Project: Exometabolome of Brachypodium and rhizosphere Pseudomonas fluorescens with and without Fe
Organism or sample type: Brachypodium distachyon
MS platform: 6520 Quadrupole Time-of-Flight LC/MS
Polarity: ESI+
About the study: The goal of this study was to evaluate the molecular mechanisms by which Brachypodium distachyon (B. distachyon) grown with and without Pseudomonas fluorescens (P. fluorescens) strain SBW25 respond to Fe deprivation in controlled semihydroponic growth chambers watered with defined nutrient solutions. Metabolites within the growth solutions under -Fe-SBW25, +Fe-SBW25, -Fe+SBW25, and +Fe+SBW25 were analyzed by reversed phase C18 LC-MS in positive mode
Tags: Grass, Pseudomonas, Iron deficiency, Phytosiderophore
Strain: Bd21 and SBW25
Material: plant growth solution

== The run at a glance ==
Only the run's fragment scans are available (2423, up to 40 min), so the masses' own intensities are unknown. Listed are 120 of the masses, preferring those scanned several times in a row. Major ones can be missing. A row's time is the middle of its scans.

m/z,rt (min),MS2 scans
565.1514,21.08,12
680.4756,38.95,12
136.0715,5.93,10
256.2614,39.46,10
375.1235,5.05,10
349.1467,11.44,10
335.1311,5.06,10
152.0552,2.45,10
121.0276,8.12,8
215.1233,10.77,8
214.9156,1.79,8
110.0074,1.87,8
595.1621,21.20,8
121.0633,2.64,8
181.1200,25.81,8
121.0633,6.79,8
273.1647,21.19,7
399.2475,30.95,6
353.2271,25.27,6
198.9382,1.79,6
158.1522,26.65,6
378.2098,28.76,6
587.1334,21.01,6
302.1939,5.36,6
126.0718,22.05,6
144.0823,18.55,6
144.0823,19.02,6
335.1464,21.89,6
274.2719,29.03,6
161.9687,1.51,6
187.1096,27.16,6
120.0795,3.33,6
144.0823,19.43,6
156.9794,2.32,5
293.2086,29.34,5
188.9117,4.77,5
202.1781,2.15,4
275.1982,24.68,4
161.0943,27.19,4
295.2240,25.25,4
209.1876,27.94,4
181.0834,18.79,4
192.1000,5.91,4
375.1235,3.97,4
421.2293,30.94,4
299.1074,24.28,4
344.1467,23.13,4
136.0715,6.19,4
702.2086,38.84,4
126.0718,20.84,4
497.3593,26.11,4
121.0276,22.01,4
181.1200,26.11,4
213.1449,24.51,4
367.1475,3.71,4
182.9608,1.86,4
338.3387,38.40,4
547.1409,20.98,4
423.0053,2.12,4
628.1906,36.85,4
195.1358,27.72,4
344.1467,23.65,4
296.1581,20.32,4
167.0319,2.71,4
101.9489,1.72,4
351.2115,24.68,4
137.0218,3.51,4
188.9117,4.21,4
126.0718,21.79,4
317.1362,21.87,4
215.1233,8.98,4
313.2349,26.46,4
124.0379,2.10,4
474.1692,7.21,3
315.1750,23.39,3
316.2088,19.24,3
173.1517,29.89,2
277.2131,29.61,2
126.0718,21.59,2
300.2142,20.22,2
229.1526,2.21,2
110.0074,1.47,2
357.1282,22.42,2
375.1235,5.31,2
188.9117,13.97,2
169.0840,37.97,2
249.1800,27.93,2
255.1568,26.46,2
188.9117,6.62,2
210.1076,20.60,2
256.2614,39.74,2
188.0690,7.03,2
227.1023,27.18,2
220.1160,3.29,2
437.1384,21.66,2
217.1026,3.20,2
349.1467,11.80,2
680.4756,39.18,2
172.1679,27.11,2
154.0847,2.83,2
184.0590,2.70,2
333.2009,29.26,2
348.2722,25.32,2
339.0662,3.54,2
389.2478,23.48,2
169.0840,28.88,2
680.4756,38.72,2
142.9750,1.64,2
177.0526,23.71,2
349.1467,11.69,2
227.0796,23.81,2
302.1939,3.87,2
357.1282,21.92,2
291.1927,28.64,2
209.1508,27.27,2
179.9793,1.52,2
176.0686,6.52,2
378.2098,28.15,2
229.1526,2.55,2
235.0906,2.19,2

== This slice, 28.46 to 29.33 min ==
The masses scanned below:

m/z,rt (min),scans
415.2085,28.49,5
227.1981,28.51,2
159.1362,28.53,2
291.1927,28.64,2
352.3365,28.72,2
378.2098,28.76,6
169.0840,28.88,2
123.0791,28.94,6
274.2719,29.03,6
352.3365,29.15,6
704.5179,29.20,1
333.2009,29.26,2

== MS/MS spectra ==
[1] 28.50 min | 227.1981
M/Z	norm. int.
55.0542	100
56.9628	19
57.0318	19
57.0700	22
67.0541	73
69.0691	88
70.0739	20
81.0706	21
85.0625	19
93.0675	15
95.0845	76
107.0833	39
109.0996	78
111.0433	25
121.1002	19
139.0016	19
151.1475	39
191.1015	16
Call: Ion C14H27O2+, likely [M+H]+ of C14H26O2; structure open. Estimated probability 0.95.
Peak assignments: 55.0542 = C4H7+ (loss of C10H20O2) | 57.0700 = C4H9+ (loss of C10H18O2) | 67.0541 = C5H7+ (loss of C9H20O2) | 69.0691 = C5H9+ (loss of C9H18O2) | 95.0845 = C7H11+ (loss of C7H16O2) | 109.0996 = C8H13+ (loss of C6H14O2) | 121.1002 = C9H13+ | 151.1475 = C11H19+ (loss of C3H8O2)

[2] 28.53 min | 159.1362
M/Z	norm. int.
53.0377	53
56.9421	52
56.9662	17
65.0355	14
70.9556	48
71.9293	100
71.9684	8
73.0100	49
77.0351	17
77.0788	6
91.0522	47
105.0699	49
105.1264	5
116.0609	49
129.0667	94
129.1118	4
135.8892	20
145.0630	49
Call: Tentative composition C9H19O2+. A better scan would help confirm this. Some main peaks are unassigned, so the spectrum may be mixed.

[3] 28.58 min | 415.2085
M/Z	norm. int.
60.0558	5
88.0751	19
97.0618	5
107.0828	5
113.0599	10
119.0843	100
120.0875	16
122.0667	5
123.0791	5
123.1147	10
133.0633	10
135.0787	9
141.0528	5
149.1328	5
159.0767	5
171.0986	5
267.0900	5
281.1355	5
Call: Ion C24H31O6+, likely [M+H]+ of C24H30O6; structure open. Estimated probability 0.80.
Peak assignments: 119.0843 = C9H11+ | 123.0791 = C8H11O+ | 133.0633 = C9H9O+ | 135.0787 = C9H11O+ | 141.0528 = C7H9O3+ | 281.1355 = C15H21O5+ (loss of C9H10O)

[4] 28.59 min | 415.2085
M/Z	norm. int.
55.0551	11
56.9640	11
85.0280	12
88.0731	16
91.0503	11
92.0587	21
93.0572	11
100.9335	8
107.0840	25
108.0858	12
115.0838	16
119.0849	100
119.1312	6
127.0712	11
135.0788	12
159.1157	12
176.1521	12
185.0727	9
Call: Ion C24H31O6+, likely [M+H]+ of C24H30O6; structure open. Estimated probability 0.80.
Peak assignments: 85.0280 = C4H5O2+ | 107.0840 = C8H11+ | 119.0849 = C9H11+ | 135.0788 = C9H11O+ | 159.1157 = C12H15+

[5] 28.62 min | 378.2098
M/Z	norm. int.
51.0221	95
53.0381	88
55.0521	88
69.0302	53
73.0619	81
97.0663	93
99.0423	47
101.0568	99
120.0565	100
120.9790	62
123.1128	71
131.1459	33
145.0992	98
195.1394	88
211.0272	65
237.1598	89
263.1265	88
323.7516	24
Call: By mass alone: 53.0381 C4H5+, 51.0221 C4H3+. No confident formula. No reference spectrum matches.

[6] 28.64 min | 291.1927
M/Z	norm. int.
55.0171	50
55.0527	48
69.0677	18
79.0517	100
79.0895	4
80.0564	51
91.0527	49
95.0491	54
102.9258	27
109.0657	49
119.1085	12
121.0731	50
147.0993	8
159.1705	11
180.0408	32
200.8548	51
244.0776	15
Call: Tentative composition C18H27O3+. Some main peaks are unassigned, so the spectrum may be mixed.

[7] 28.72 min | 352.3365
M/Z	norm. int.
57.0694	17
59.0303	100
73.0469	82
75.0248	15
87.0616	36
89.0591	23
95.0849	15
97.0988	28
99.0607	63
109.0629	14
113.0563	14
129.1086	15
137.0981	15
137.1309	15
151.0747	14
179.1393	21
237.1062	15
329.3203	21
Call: By mass alone: 137.1309 C10H17+, 95.0849 C7H11+, 89.0591 C4H9O2+, 57.0694 C4H9+. No confident formula. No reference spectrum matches.

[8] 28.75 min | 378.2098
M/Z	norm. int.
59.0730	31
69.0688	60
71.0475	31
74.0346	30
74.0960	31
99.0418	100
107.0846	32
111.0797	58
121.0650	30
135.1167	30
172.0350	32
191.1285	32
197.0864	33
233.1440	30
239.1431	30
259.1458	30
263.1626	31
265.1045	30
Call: Tentative composition C17H32NO8+. A better scan would help confirm this.

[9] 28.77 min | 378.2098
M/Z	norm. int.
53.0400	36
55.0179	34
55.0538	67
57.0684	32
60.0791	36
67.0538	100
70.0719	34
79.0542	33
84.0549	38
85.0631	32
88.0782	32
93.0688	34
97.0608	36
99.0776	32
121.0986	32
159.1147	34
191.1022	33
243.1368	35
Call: Tentative composition C17H32NO8+. A better scan would help confirm this. Some main peaks are unassigned, so the spectrum may be mixed.

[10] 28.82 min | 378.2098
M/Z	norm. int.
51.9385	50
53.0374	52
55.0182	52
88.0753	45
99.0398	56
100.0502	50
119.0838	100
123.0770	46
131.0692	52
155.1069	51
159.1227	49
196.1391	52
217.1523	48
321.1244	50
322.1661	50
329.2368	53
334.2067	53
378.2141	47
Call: Tentative composition C17H32NO8+. A better scan would help confirm this.

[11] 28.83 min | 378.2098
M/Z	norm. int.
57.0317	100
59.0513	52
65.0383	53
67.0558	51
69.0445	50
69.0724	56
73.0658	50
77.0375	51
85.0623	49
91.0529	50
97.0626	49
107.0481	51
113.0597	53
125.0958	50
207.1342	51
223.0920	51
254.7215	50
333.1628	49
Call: Tentative composition C17H32NO8+. A better scan would help confirm this. Some main peaks are unassigned, so the spectrum may be mixed.

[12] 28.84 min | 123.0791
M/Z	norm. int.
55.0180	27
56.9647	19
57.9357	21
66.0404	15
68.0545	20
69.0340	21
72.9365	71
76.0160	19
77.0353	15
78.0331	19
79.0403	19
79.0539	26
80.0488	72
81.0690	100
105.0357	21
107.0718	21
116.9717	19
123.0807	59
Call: Composition C8H11O+; not identified further. Some main peaks are unassigned, so the spectrum may be mixed.

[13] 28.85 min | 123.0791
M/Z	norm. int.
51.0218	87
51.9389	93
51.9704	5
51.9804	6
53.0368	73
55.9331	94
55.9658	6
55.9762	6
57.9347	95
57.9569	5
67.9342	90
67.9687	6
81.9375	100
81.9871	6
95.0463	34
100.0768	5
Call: Composition C8H11O+; not identified further. A better scan would help confirm this. Some main peaks are unassigned, so the spectrum may be mixed.

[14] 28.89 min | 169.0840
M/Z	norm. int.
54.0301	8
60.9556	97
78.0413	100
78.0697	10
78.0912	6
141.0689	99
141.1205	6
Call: Tentative composition C9H13O3+. A better scan would help confirm this. Some main peaks are unassigned, so the spectrum may be mixed.

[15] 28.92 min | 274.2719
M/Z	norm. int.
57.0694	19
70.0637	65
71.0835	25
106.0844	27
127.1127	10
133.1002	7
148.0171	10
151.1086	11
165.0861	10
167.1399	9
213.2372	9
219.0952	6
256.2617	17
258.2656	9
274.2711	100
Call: Ion C16H36NO2+, likely [M+H]+ of C16H35NO2; structure open. Estimated probability 0.81.
Peak assignments: 57.0694 = C4H9+ | 70.0637 = C4H8N+ | 106.0844 = C4H12NO2+ (loss of C12H24) | 256.2617 = C16H34NO+ (loss of H2O) | 274.2711 = C16H36NO2+ precursor
Ranked candidates: Lauryldiethanolamine, CCCCCCCCCCCCN(CCO)CCO as [M+H]+ 12% | Ethyl myristate, CCCCCCCCCCCCCC(=O)OCC as [M+NH4]+ 9% | Methyl pentadecanoate, CCCCCCCCCCCCCCC(=O)OC as [M+NH4]+ 5% | not listed 74%

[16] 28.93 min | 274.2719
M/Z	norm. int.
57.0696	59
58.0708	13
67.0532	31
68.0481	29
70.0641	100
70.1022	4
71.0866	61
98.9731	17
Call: Composition C16H36NO2+; not identified further. Estimated probability 0.99.
Peak assignments: 57.0696 = C4H9+ | 67.0532 = C5H7+

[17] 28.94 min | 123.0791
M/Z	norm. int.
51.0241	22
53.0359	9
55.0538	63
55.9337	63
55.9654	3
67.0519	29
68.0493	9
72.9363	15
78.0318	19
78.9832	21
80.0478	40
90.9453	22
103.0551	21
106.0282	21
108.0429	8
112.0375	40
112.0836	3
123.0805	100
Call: Tentative composition C8H11O+. Some main peaks are unassigned, so the spectrum may be mixed.

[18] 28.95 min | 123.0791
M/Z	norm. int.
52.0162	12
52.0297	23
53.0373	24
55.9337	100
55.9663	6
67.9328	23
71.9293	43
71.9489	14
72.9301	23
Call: Tentative composition C8H11O+. A better scan would help confirm this. Some main peaks are unassigned, so the spectrum may be mixed.

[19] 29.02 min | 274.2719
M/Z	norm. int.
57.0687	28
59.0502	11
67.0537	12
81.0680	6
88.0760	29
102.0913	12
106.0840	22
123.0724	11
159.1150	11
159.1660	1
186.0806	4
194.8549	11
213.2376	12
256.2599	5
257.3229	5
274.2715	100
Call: Tentatively Lauryldiethanolamine, CCCCCCCCCCCCN(CCO)CCO or a related isomer (C16H35NO2, [M+H]+).

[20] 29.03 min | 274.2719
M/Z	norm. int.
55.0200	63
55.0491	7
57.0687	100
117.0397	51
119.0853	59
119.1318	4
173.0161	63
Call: Composition C16H36NO2+; not identified further. Some main peaks are unassigned, so the spectrum may be mixed.

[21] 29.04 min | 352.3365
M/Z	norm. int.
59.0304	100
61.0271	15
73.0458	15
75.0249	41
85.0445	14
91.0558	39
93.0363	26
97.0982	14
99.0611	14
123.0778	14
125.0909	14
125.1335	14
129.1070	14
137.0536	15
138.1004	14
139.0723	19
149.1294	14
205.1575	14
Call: By mass alone: 61.0271 C2H5O2+. No confident formula. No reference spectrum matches.

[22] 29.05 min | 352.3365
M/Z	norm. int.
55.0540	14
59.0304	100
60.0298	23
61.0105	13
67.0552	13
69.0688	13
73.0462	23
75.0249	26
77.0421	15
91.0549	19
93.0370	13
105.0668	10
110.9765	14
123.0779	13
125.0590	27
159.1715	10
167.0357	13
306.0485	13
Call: By mass alone: 125.0590 C7H9O2+, 69.0688 C5H9+, 55.0540 C4H7+. No confident formula. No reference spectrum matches.

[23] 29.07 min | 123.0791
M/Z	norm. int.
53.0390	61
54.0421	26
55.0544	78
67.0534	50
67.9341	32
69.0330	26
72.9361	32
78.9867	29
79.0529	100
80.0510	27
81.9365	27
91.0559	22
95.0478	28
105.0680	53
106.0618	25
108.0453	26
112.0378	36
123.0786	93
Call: Composition C8H11O+; not identified further. Estimated probability 0.99.
Peak assignments: 53.0390 = C4H5+ (loss of C4H6O) | 55.0544 = C4H7+ (loss of C4H4O) | 67.0534 = C5H7+ (loss of C3H4O) | 69.0330 = C4H5O+ (loss of C4H6) | 79.0529 = C6H7+ (loss of C2H4O) | 95.0478 = C6H7O+ (loss of C2H4) | 105.0680 = C8H9+ (loss of H2O) | 123.0786 = C8H11O+ precursor

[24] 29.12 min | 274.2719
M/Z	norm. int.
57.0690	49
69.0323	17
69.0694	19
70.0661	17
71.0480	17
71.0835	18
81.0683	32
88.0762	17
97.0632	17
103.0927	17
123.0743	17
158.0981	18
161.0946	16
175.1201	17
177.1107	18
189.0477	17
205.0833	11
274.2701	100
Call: Composition C16H36NO2+; not identified further.

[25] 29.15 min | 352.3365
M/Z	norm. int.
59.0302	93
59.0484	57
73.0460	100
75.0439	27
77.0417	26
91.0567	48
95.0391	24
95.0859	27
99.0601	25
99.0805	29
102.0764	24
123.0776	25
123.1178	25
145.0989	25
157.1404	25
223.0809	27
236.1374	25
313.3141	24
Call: By mass alone: 99.0805 C6H11O+, 75.0439 C3H7O2+, 59.0484 C3H7O+. No confident formula. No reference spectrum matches.

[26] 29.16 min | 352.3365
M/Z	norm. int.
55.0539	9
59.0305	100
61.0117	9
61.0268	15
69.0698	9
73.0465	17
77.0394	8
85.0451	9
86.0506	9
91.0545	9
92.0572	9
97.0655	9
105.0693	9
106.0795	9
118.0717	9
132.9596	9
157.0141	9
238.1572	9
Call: By mass alone: 105.0693 C8H9+, 91.0545 C7H7+, 69.0698 C5H9+, 61.0268 C2H5O2+, 55.0539 C4H7+. No confident formula. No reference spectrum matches.

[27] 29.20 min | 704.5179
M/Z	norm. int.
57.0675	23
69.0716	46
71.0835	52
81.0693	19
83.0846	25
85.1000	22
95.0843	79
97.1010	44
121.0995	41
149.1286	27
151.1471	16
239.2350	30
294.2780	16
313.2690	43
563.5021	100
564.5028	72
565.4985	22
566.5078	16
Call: phosphatidylethanolamine; PE 33:1; C38H74NO8P; [M+H]+.
Peak assignments: 81.0693 = C6H9+ | 83.0846 = C6H11+ | 85.1000 = C6H13+ | 95.0843 = C7H11+ | 97.1010 = C7H13+ | 121.0995 = C9H13+ | 151.1471 = C11H19+ | 239.2350 = C16H31O+ | 294.2780 = C19H36NO+ | 313.2690 = C19H37O3+ | 563.5021 = C36H67O4+ (loss of C2H8NO4P)

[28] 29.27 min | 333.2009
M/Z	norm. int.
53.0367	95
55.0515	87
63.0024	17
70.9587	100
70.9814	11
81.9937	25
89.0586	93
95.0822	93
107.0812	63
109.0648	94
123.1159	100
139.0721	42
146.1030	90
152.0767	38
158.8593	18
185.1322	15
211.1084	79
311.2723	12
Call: By mass alone: 123.1159 C9H15+, 109.0648 C7H9O+, 89.0586 C4H9O2+. No confident formula. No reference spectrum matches.

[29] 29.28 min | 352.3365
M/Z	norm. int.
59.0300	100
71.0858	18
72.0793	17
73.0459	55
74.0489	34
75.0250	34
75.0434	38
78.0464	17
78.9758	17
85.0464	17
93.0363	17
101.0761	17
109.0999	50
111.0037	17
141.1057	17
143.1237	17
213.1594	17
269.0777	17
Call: By mass alone: 109.0999 C8H13+, 75.0434 C3H7O2+, 72.0793 C4H10N+, 71.0858 C5H11+. No confident formula. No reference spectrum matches.

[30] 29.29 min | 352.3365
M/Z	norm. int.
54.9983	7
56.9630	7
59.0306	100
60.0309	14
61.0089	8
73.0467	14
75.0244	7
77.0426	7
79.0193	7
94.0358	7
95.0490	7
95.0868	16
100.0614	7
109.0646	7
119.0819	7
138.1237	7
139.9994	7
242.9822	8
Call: By mass alone: 109.0646 C7H9O+, 95.0490 C6H7O+. No confident formula. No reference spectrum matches.

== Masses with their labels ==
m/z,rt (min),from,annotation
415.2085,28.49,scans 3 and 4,probably C24H30O6 [M+H]+
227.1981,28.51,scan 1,probably C14H26O2 [M+H]+
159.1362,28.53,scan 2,tentatively C9H19O2+ (the spectrum may be mixed)
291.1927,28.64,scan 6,tentatively C18H27O3+ (the spectrum may be mixed)
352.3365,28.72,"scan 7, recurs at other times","not assigned (perhaps background, or a peak's tail)"
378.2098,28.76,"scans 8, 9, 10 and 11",tentatively C17H32NO8+
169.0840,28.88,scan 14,tentatively C9H13O3+ (the spectrum may be mixed)
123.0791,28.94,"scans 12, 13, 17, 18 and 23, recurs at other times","probably C8H11O+ (the spectrum may be mixed) (perhaps background, or a peak's tail)"
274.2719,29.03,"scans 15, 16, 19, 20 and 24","tentatively Lauryldiethanolamine or an isomer, C16H35NO2 [M+H]+, usually a lab contaminant"
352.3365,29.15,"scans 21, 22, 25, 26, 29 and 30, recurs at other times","not assigned (perhaps background, or a peak's tail)"
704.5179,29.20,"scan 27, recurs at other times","PE 33:1, C38H74NO8P [M+H]+ (perhaps background, or a peak's tail)"
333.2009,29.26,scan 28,not assigned